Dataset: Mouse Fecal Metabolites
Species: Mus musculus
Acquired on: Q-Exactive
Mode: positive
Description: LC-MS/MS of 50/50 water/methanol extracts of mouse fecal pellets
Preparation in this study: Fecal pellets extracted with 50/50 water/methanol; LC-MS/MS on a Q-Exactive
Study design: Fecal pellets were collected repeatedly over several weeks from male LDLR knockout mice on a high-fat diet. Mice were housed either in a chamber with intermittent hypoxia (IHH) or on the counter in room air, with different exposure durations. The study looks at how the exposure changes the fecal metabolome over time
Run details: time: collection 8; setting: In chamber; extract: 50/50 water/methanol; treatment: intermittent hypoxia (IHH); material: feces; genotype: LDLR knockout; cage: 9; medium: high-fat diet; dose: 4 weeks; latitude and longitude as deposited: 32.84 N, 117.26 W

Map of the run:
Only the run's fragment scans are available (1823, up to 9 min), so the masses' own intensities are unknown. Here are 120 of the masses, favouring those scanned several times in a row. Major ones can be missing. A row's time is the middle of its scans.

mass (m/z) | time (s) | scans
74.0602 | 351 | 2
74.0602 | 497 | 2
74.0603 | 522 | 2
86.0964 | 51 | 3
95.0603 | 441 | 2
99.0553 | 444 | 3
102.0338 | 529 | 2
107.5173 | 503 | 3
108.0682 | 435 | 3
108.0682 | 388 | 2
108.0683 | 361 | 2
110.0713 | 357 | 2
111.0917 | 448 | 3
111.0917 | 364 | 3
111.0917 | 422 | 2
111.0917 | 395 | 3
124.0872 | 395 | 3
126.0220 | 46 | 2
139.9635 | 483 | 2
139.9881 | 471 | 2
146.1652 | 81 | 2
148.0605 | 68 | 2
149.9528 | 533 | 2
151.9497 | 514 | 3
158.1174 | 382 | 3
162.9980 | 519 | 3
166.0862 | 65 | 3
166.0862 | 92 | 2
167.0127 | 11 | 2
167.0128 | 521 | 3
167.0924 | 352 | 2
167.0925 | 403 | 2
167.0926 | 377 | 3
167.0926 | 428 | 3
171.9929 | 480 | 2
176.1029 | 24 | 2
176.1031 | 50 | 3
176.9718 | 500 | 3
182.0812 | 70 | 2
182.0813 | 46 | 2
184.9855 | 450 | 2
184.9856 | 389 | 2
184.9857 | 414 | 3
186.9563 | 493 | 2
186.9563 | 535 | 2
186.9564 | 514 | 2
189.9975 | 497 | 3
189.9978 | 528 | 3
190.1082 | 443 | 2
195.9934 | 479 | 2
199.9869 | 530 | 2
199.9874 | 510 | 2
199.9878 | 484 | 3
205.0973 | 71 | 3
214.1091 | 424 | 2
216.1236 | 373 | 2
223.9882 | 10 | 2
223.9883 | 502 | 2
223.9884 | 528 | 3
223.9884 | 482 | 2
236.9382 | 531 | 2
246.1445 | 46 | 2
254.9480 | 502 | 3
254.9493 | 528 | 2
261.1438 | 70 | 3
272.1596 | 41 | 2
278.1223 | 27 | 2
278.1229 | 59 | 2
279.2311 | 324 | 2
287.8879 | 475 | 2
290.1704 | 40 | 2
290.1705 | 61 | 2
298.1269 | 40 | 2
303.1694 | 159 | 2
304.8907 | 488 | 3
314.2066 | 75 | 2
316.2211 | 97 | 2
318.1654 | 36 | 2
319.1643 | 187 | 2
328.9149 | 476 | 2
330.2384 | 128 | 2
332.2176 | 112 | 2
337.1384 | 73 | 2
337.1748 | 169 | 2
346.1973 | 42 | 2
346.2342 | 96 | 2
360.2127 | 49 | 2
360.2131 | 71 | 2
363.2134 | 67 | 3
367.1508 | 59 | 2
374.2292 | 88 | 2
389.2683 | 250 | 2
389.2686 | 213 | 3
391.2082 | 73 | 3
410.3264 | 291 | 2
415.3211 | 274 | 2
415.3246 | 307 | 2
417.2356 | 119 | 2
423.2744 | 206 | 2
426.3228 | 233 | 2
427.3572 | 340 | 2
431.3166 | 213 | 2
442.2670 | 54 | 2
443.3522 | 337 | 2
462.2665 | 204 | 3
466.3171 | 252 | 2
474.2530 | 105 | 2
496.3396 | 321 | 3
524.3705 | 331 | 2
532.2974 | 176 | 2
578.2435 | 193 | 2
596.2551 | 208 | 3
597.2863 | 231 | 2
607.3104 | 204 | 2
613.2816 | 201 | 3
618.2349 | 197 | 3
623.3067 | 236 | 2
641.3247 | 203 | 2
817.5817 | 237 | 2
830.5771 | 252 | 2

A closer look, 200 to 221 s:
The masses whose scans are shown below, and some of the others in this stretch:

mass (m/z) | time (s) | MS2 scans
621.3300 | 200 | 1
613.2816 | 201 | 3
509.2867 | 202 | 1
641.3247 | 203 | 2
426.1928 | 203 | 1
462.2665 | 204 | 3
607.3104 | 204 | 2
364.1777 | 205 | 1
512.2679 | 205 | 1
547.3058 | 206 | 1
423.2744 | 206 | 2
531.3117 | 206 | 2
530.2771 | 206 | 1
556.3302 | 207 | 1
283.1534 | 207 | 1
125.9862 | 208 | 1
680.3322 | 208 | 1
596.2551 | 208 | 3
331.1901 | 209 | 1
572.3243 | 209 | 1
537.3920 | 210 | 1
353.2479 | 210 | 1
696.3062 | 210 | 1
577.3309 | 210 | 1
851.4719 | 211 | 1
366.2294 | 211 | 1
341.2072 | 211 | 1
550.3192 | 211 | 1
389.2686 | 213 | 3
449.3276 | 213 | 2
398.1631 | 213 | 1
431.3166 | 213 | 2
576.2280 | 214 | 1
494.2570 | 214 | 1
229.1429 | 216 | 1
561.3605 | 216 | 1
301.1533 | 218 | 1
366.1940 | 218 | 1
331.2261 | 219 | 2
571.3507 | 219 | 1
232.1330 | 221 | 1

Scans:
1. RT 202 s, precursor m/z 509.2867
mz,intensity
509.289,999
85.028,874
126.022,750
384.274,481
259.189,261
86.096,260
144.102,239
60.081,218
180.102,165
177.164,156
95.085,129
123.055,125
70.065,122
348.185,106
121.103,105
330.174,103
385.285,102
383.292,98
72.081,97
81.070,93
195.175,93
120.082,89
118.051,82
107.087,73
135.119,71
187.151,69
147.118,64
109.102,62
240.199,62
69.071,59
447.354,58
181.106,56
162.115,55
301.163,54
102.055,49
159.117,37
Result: Likely formula C23H44N2O8S ([M+H]+, ion C23H45N2O8S+). Likely class: Fatty Acyls.
Annotated peaks:
- 60.081: C3H10N+
- 69.071: C5H9+
- 70.065: C4H8N+
- 72.081: C4H10N+
- 81.070: C6H9+
- 85.028: C4H5O2+
- 86.096: C5H12N+
- 95.085: C7H11+
- 102.055: C4H8NO2+
- 107.087: C8H11+
- 123.055: C6H7N2O+
- 126.022: C2H8NO3S+
- 144.102: C7H14NO2+
- 159.117: C12H15+
- 177.164: C13H21+
- 180.102: C10H14NO2+
- 187.151: C11H23S+
- 195.175: C13H23O+
- 259.189: C14H27O4+
- 330.174: C16H28NO4S+
- 348.185: C16H30NO5S+
- 383.292: C21H39N2O4+
- 384.274: C21H38NO5+
- 509.289: C23H45N2O8S+ (precursor)
Structure candidates for C23H44N2O8S [M+H]+, most likely first:
- C[N+](C)(C)CC(CC(=O)[O-])OC(=O)CCCCCCCCCCCCC(=O)NCCS(=O)(=O)O (in silico), p=0.22
- none of these, p=0.78

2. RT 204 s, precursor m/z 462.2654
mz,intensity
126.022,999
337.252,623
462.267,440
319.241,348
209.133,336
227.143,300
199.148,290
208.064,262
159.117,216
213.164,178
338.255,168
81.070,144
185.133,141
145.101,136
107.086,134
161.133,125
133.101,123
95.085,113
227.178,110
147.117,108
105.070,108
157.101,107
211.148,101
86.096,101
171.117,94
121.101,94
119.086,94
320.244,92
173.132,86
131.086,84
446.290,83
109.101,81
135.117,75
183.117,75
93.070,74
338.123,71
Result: Level 3: related to the [M+H-2H2O]+ ion of Taurodeoxycholic acid, CC(CCC(=O)NCCS(=O)(=O)O)C1CCC2C3CCC4CC(O)CCC4(C)C3CC(O)C12C, with -H2 (-2.0157 Da). That gives C26H40NO4S+. Treat the relationship as a lead only.
Annotated peaks:
- 105.070: C8H9+
- 107.086: C8H11+
- 109.101: C8H13+
- 119.086: C9H11+
- 121.101: C9H13+
- 126.022: C2H8NO3S+
- 131.086: C10H11+
- 133.101: C10H13+
- 135.117: C10H15+
- 145.101: C11H13+
- 147.117: C11H15+
- 157.101: C12H13+
- 159.117: C12H15+
- 161.133: C12H17+
- 171.117: C13H15+
- 173.132: C13H17+
- 183.117: C14H15+
- 185.133: C14H17+
- 199.148: C15H19+
- 208.064: C7H14NO4S+
- 209.133: C16H17+
- 211.148: C16H19+
- 213.164: C16H21+
- 227.143: C16H19O+
- 227.178: C17H23+
- 319.241: C24H31+
- 337.252: C24H33O+
- 462.267: C26H40NO4S+ (precursor)

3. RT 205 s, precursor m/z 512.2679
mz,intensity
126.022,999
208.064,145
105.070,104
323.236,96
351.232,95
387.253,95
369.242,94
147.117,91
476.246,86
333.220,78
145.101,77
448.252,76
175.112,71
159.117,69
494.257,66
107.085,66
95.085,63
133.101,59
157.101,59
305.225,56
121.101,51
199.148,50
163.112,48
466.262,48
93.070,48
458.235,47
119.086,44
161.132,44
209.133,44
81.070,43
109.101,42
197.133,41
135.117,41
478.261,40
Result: Level 3: related to the [M+H-2H2O]+ ion of (((3a,4b,7a)-3,4,7-trihydroxy-24-oxocholan-24-yl)amino)ethanesulfonic acid, CC(CCC(=O)NCCS(=O)(=O)O)C1CCC2C3C(O)CC4C(O)C(O)CCC4(C)C3CCC12C, with +O2 (+31.9898 Da). Ion formula C26H42NO7S+. The link is tentative.
Annotated peaks:
- 81.070: C6H9+
- 93.070: C7H9+
- 95.085: C7H11+
- 105.070: C8H9+
- 107.085: C8H11+
- 109.101: C8H13+
- 119.086: C9H11+
- 121.101: C9H13+
- 126.022: C2H8NO3S+
- 133.101: C10H13+
- 135.117: C10H15+
- 145.101: C11H13+
- 147.117: C11H15+
- 157.101: C12H13+
- 159.117: C12H15+
- 161.132: C12H17+
- 163.112: C11H15O+
- 175.112: C12H15O+
- 197.133: C15H17+
- 199.148: C15H19+
- 208.064: C7H14NO4S+
- 209.133: C16H17+
- 351.232: C24H31O2+
- 369.242: C24H33O3+

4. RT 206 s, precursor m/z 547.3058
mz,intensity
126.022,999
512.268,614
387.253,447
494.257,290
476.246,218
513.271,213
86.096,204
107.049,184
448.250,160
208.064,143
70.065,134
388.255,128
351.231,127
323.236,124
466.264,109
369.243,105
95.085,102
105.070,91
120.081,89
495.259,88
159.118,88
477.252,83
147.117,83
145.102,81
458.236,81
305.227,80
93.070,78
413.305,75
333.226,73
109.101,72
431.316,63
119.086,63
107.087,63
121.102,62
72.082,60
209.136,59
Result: Tentative composition C26H47N2O8S+. Another ion of the same compound would help confirm this.
Annotated peaks:
- 70.065: C4H8N+
- 72.082: C4H10N+
- 86.096: C5H12N+
- 93.070: C7H9+
- 95.085: C7H11+
- 105.070: C8H9+
- 107.049: C7H7O+
- 107.087: C8H11+
- 109.101: C8H13+
- 119.086: C9H11+
- 120.081: C8H10N+
- 121.102: C9H13+
- 126.022: C2H8NO3S+
- 145.102: C11H13+
- 147.117: C11H15+
- 159.118: C12H15+
- 208.064: C7H14NO4S+
- 209.136: C13H21S+
- 387.253: C24H35O4+
- 431.316: C24H47O4S+
- 448.250: C25H38NO4S+
- 458.236: C26H36NO4S+
- 466.264: C25H40NO5S+
- 476.246: C26H38NO5S+
- 477.252: C23H41O8S+ (loss of C3H6N2)
- 494.257: C26H40NO6S+ (loss of 2 H2O + NH3)
- 512.268: C26H42NO7S+ (loss of H2O + NH3)

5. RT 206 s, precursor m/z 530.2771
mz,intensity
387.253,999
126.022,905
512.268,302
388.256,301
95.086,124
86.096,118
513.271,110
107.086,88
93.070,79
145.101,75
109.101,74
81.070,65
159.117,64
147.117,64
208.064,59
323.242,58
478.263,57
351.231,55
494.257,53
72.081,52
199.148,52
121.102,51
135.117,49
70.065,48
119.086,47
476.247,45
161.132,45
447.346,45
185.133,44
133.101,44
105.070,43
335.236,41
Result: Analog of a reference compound (CC(CCC(=O)NCCS(=O)(=O)O)C1CCC2C3C=CC4CC(=O)CCC4(C)C3CC(O)C12C); mass difference +34.0055, +H2O2. So [M+H]+ of C26H43NO8S. The link is tentative.
Annotated peaks:
- 70.065: C4H8N+
- 81.070: C6H9+
- 86.096: C5H12N+
- 93.070: C7H9+
- 95.086: C7H11+
- 105.070: C8H9+
- 107.086: C8H11+
- 109.101: C8H13+
- 119.086: C9H11+
- 121.102: C9H13+
- 126.022: C2H8NO3S+
- 133.101: C10H13+
- 145.101: C11H13+
- 147.117: C11H15+
- 159.117: C12H15+
- 185.133: C14H17+
- 199.148: C15H19+
- 208.064: C7H14NO4S+
- 335.236: C24H31O+
- 351.231: C24H31O2+
- 387.253: C24H35O4+
- 494.257: C26H40NO6S+ (loss of 2 H2O)
- 512.268: C26H42NO7S+ (loss of H2O)

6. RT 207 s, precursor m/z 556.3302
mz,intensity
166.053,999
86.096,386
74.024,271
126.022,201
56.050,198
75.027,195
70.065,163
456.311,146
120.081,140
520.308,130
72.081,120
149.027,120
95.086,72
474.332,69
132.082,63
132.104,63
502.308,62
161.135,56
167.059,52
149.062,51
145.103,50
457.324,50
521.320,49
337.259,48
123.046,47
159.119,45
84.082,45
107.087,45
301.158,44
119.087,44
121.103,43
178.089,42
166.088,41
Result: Likely formula C29H49NO7S ([M+H]+, ion C29H50NO7S+). Likely class: Steroids and steroid derivatives.
Annotated peaks:
- 56.050: C3H6N+
- 70.065: C4H8N+
- 72.081: C4H10N+
- 74.024: C2H4NO2+
- 75.027: C3H7S+
- 84.082: C5H10N+
- 86.096: C5H12N+
- 95.086: C7H11+
- 120.081: C8H10N+
- 126.022: C2H8NO3S+
- 149.027: C5H9O3S+
- 166.053: C5H12NO3S+
- 178.089: C7H16NO2S+
- 301.158: C22H21O+
- 337.259: C17H37O6+
- 456.311: C28H42NO4+
- 520.308: C29H46NO5S+ (loss of 2 H2O)
Structure candidates for C29H49NO7S [M+H]+, most likely first:
- CC(CCC(=O)NC(CCS(C)=O)C(=O)O)C1CCC2C3C(O)C(O)C4CC(O)CCC4(C)C3CCC12C (in silico), p=0.15
- none of these, p=0.85

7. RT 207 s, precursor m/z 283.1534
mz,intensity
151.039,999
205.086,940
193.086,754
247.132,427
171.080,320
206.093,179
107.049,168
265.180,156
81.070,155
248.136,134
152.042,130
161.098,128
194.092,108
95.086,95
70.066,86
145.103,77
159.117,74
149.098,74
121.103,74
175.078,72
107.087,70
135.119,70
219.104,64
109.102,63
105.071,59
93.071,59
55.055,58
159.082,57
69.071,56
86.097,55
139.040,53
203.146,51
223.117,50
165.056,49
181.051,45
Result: Likely formula C15H22O5 ([M+H]+, ion C15H23O5+).
Annotated peaks:
- 55.055: C4H7+
- 69.071: C5H9+
- 81.070: C6H9+
- 93.071: C7H9+
- 95.086: C7H11+
- 105.071: C8H9+
- 107.049: C7H7O+
- 109.102: C8H13+
- 151.039: C8H7O3+
- 159.117: C12H15+
- 171.080: C12H11O+
- 193.086: C11H13O3+ (loss of C4H10O2)
- 205.086: C12H13O3+
- 206.093: C12H14O3+•
- 247.132: C15H19O3+ (loss of 2 H2O)

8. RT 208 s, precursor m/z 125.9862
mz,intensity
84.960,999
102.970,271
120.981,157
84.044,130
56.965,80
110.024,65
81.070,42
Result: Probably not a sample metabolite as such: calcium adduct ion, CaC3H4NO2+.

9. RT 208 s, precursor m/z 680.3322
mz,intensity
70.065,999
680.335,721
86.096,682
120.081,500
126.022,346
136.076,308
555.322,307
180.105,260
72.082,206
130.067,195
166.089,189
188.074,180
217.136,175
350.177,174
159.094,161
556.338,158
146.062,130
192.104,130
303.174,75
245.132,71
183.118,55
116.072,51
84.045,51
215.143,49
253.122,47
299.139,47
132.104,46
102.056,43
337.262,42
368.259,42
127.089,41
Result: Low-mass fragments fit 120.081 C8H10N+, 86.096 C5H12N+, 84.045 C4H6NO+, 72.082 C4H10N+, 70.065 C4H8N+. Commonly read as 120.081 (phenylalanine immonium), 86.096 (leucine or isoleucine immonium), 70.065 (proline immonium), though other structures fit.

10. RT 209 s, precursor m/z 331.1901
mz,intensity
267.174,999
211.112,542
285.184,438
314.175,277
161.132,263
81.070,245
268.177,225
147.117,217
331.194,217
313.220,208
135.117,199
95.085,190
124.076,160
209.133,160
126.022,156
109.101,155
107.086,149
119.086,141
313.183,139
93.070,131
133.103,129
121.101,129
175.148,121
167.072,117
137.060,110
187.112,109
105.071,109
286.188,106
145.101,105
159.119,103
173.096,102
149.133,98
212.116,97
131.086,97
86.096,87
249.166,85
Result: Likely formula C20H26O4 ([M+H]+, ion C20H27O4+).
Annotated peaks:
- 81.070: C6H9+
- 93.070: C7H9+
- 95.085: C7H11+
- 107.086: C8H11+
- 109.101: C8H13+
- 119.086: C9H11+
- 121.101: C9H13+
- 131.086: C10H11+
- 135.117: C10H15+
- 137.060: C8H9O2+
- 145.101: C11H13+
- 147.117: C11H15+
- 149.133: C11H17+
- 161.132: C12H17+
- 173.096: C12H13O+
- 175.148: C13H19+
- 187.112: C13H15O+
- 209.133: C16H17+
- 211.112: C15H15O+
- 267.174: C19H23O+ (loss of CH2O2 + H2O)
- 285.184: C19H25O2+ (loss of CH2O2)
- 331.194: C20H27O4+ (precursor)
Structure candidates for C20H26O4 [M+H]+, most likely first:
- 15-Hydroxy-7-oxodehydroabietic acid, CC(C)(O)c1ccc2c(c1)C(=O)CC1C(C)(C(=O)O)CCCC21C, p=0.34
- C=C1C(=O)C23CCC4C(C)(C(=O)O)CCCC4(C)C2=CCC1(O)C3, p=0.09
- C=C(CO)c1ccc2c(c1)C(O)CC1C(C)(C(=O)O)CCCC21C, p=0.07
- C=C1C(=O)C23CC1CC=C2C1(C)CCCC(C)(C(=O)O)C1C(O)C3, p=0.04
- none of these, p=0.46

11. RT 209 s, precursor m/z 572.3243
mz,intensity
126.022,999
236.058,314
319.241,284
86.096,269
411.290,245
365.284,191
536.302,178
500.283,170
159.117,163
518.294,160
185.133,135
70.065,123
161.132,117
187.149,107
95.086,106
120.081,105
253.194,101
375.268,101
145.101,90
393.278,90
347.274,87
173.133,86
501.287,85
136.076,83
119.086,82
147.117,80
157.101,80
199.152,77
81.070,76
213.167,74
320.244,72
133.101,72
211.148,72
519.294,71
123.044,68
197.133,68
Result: Likely formula C29H49NO8S ([M+H]+, ion C29H50NO8S+). Likely class: Steroids and steroid derivatives.
Annotated peaks:
- 70.065: C4H8N+
- 81.070: C6H9+
- 86.096: C5H12N+
- 95.086: C7H11+
- 119.086: C9H11+
- 120.081: C8H10N+
- 123.044: C7H7O2+
- 126.022: C2H8NO3S+
- 133.101: C10H13+
- 136.076: C8H10NO+
- 145.101: C11H13+
- 147.117: C11H15+
- 157.101: C12H13+
- 159.117: C12H15+
- 161.132: C12H17+
- 173.133: C13H17+
- 185.133: C14H17+
- 187.149: C14H19+
- 197.133: C15H17+
- 199.152: C12H23S+
- 211.148: C16H19+
- 213.167: C13H25S+
- 236.058: C8H14NO5S+
- 253.194: C19H25+
- 347.274: C26H35+
- 365.284: C26H37O+
- 375.268: C27H35O+
- 393.278: C27H37O2+
- 500.283: C29H42NO4S+
- 501.287: C26H45O7S+ (loss of C3H5NO)
- 518.294: C29H44NO5S+ (loss of 3 H2O)
- 536.302: C29H46NO6S+ (loss of 2 H2O)

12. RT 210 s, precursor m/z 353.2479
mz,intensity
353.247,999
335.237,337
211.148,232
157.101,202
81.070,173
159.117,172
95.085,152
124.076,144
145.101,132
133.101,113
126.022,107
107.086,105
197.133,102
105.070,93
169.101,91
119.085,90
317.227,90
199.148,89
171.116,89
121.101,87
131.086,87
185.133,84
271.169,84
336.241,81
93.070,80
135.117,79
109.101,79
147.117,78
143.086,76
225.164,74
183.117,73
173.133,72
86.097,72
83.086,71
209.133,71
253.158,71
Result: Losses from the precursor: H2O to 335.237, 2 H2O to 317.227. Low-mass fragments fit 173.133 C13H17+, 171.116 C13H15+, 169.101 C13H13+, 159.117 C12H15+, 157.101 C12H13+, 147.117 C11H15+, 145.101 C11H13+, 143.086 C11H11+, 135.117 C10H15+, 133.101 C10H13+, 131.086 C10H11+, 121.101 C9H13+, 119.085 C9H11+, 109.101 C8H13+, 107.086 C8H11+, 105.070 C8H9+, 95.085 C7H11+, 93.070 C7H9+, 86.097 C5H12N+, 83.086 C6H11+, 81.070 C6H9+. Commonly read as 86.097 (leucine or isoleucine immonium), though other structures fit.

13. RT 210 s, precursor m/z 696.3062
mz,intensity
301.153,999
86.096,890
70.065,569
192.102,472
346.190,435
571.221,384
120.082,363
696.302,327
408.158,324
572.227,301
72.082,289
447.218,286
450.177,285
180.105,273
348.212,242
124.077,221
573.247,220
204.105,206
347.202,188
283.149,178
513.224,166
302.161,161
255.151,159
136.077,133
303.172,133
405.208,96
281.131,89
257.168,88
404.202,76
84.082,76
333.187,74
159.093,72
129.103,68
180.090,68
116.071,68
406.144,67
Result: Likely formula C35H45N5O8S ([M+H]+, ion C35H46N5O8S+). Likely class: Tetrapyrroles and derivatives.
Annotated peaks:
- 70.065: C4H8N+
- 72.082: C4H10N+
- 84.082: C5H10N+
- 86.096: C5H12N+
- 116.071: C5H10NO2+
- 129.103: C6H13N2O+
- 136.077: C8H10NO+
- 180.105: C7H18NO2S+
- 192.102: C11H14NO2+
- 204.105: C9H18NO2S+
- 257.168: C13H25N2OS+
- 333.187: C20H29O2S+
- 406.144: C19H24N3O5S+
- 450.177: C23H24N5O5+
- 571.221: C28H35N4O7S+
- 572.227: C33H34NO8+
- 696.302: C35H46N5O8S+ (precursor)

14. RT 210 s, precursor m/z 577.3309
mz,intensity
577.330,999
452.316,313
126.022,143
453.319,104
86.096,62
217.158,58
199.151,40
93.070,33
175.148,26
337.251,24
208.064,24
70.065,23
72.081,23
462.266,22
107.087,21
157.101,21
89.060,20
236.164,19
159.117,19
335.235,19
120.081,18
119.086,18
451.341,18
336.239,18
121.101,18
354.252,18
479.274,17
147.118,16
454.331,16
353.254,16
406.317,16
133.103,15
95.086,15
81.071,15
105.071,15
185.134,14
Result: Tentative composition C31H49N2O6S+. Likely class: Steroids and steroid derivatives.
Annotated peaks:
- 70.065: C4H8N+
- 72.081: C4H10N+
- 81.071: C6H9+
- 86.096: C5H12N+
- 93.070: C7H9+
- 95.086: C7H11+
- 107.087: C8H11+
- 119.086: C9H11+
- 120.081: C8H10N+
- 121.101: C9H13+
- 126.022: C2H8NO3S+
- 157.101: C12H13+
- 159.117: C12H15+
- 175.148: C13H19+
- 199.151: C12H23S+
- 208.064: C7H14NO4S+
- 217.158: C15H21O+
- 236.164: C14H22NO2+
- 336.239: C16H34NO6+
- 451.341: C27H47O5+
- 452.316: C29H42NO3+
- 454.331: C29H44NO3+
- 479.274: C29H39N2O2S+
- 577.330: C31H49N2O6S+ (precursor)

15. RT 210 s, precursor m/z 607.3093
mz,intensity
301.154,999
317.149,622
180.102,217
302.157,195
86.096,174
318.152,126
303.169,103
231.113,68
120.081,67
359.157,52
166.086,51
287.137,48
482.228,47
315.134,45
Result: Likely formula C33H42N4O7 ([M+H]+, ion C33H43N4O7+). Likely class: Tetrapyrroles and derivatives.
Annotated peaks:
- 86.096: C5H12N+
- 120.081: C8H10N+
- 166.086: C9H12NO2+
- 180.102: C10H14NO2+
- 231.113: C13H15N2O2+
- 287.137: C16H19N2O3+
- 301.154: C17H21N2O3+
- 303.169: C17H23N2O3+
- 315.134: C17H19N2O4+
- 317.149: C17H21N2O4+
- 359.157: C14H23N4O7+
- 482.228: C26H32N3O6+

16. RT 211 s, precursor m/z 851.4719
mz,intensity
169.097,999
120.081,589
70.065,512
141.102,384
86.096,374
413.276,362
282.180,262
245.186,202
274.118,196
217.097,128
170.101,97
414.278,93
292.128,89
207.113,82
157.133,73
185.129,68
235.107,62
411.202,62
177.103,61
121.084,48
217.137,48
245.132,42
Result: The ion is C43H63N8O10+.
Annotated peaks:
- 70.065: C4H8N+
- 86.096: C5H12N+
- 120.081: C8H10N+
- 141.102: C7H13N2O+
- 157.133: C8H17N2O+
- 169.097: C8H13N2O2+
- 177.103: C10H13N2O+
- 185.129: C9H17N2O2+
- 207.113: C11H15N2O2+
- 217.097: C12H13N2O2+
- 235.107: C12H15N2O3+
- 245.186: C12H25N2O3+
- 274.118: C14H16N3O3+
- 282.180: C14H24N3O3+

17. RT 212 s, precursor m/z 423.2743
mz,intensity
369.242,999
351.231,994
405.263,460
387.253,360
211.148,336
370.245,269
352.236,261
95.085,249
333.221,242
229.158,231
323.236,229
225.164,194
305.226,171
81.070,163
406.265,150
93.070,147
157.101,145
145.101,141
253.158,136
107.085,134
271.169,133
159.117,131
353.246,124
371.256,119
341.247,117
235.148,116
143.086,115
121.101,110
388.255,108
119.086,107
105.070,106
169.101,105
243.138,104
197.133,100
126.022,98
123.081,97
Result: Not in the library, but it fragments like 3-alpha-7-beta-12-keto (CC(CCC(=O)O)C1CCC2C3C(O)CC4CC(O)CCC4(C)C3CC(=O)C12C) offset by +15.9949 = +O. That gives C24H38O6 ([M+H]+). The link is tentative.
Annotated peaks:
- 81.070: C6H9+
- 93.070: C7H9+
- 95.085: C7H11+
- 105.070: C8H9+
- 107.085: C8H11+
- 119.086: C9H11+
- 121.101: C9H13+
- 123.081: C8H11O+
- 143.086: C11H11+
- 145.101: C11H13+
- 157.101: C12H13+
- 159.117: C12H15+
- 169.101: C13H13+
- 197.133: C15H17+
- 211.148: C16H19+
- 225.164: C17H21+
- 229.158: C16H21O+
- 323.236: C23H31O+
- 333.221: C24H29O+
- 341.247: C23H33O2+
- 351.231: C24H31O2+
- 369.242: C24H33O3+ (loss of 3 H2O)
- 387.253: C24H35O4+ (loss of 2 H2O)
- 405.263: C24H37O5+ (loss of H2O)

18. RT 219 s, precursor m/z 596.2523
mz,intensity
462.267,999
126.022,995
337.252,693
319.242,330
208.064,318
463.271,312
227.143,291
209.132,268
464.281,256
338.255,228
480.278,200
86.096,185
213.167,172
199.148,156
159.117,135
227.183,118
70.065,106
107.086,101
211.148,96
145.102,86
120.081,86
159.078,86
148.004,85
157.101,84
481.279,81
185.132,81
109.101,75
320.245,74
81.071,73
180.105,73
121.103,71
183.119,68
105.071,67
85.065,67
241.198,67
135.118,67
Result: Tentatively 3-Sulfocholyltaurine, CC(CCC(=O)NCCS(=O)(=O)O)C1CCC2C3C(O)CC4CC(OS(=O)(=O)O)CCC4(C)C3CC(O)C12C or a related isomer (C26H45NO10S2, [M+H]+). Likely class: Steroids and steroid derivatives.
Annotated peaks:
- 70.065: C4H8N+
- 81.071: C6H9+
- 85.065: C5H9O+
- 86.096: C5H12N+
- 105.071: C8H9+
- 107.086: C8H11+
- 109.101: C8H13+
- 120.081: C8H10N+
- 126.022: C2H8NO3S+
- 145.102: C11H13+
- 157.101: C12H13+
- 159.117: C12H15+
- 180.105: C7H18NO2S+
- 183.119: C11H19S+
- 185.132: C14H17+
- 199.148: C15H19+
- 208.064: C7H14NO4S+
- 209.132: C16H17+
- 211.148: C16H19+
- 213.167: C13H25S+
- 227.143: C16H19O+
- 227.183: C14H27S+
- 241.198: C15H29S+
- 319.242: C24H31+
- 337.252: C24H33O+
- 462.267: C22H40NO9+
Structure candidates for C26H45NO10S2 [M+H]+, most likely first:
- 3-Sulfocholyltaurine, CC(CCC(=O)NCCS(=O)(=O)O)C1CCC2C3C(O)CC4CC(OS(=O)(=O)O)CCC4(C)C3CC(O)C12C, p=0.40
- CC(CCC(=O)NCCS(=O)(=O)O)C1CCC2C3C(OS(=O)(=O)O)CC4CC(O)CCC4(C)C3CC(O)C12C, p=0.13
- CC(CCC(=O)NCCS(=O)(=O)O)C1CCC2C3C(OS(=O)(=O)O)C(O)C4CC(O)CCC4(C)C3CCC12C, p=0.06
- none of these, p=0.41

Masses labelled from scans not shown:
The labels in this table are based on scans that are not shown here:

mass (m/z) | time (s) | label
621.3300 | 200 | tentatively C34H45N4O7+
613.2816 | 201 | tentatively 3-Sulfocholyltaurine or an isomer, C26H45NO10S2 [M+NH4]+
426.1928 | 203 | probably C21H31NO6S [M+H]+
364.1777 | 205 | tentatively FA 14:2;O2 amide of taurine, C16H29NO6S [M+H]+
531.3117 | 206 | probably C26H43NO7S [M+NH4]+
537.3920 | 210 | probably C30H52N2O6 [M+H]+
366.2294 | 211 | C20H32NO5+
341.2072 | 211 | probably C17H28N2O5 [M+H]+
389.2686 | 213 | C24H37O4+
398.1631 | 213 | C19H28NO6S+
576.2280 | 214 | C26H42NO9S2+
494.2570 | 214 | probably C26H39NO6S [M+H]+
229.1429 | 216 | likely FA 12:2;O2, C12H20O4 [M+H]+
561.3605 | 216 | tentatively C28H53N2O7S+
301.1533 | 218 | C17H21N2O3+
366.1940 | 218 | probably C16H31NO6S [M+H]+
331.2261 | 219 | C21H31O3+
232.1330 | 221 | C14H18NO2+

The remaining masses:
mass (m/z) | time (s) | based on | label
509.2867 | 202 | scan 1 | probably C23H44N2O8S [M+H]+
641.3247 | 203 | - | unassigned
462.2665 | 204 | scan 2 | C26H40NO4S+
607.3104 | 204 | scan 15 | probably C33H42N4O7 [M+H]+
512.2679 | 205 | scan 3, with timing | probably [M+H-H2O]+ of the molecule that gives 530.2771 (C26H43NO8S)
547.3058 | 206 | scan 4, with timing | probably [M+NH4]+ of the molecule that gives 530.2771 (C26H43NO8S)
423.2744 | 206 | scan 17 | probably C24H38O6 [M+H]+
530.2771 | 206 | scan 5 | probably C26H43NO8S [M+H]+
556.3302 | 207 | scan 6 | probably C29H49NO7S [M+H]+
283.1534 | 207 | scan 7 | probably C15H22O5 [M+H]+
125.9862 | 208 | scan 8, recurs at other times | probably a calcium adduct ion (perhaps background, or a peak's tail)
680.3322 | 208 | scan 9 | unassigned
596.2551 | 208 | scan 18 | tentatively 3-Sulfocholyltaurine or an isomer, C26H45NO10S2 [M+H]+
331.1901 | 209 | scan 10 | probably C20H26O4 [M+H]+
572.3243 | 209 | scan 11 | probably C29H49NO8S [M+H]+
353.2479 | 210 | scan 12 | unassigned
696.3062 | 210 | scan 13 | probably C35H45N5O8S [M+H]+
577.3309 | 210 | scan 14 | tentatively C31H49N2O6S+
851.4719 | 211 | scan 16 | C43H63N8O10+
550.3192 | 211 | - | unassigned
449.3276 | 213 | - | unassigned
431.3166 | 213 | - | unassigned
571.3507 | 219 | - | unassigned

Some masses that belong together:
- At 206 s, 3 masses probably come from one molecule, C26H43NO8S: 530.2771 [M+H]+, 547.3058 [M+NH4]+ and 512.2679 [M+H-H2O]+.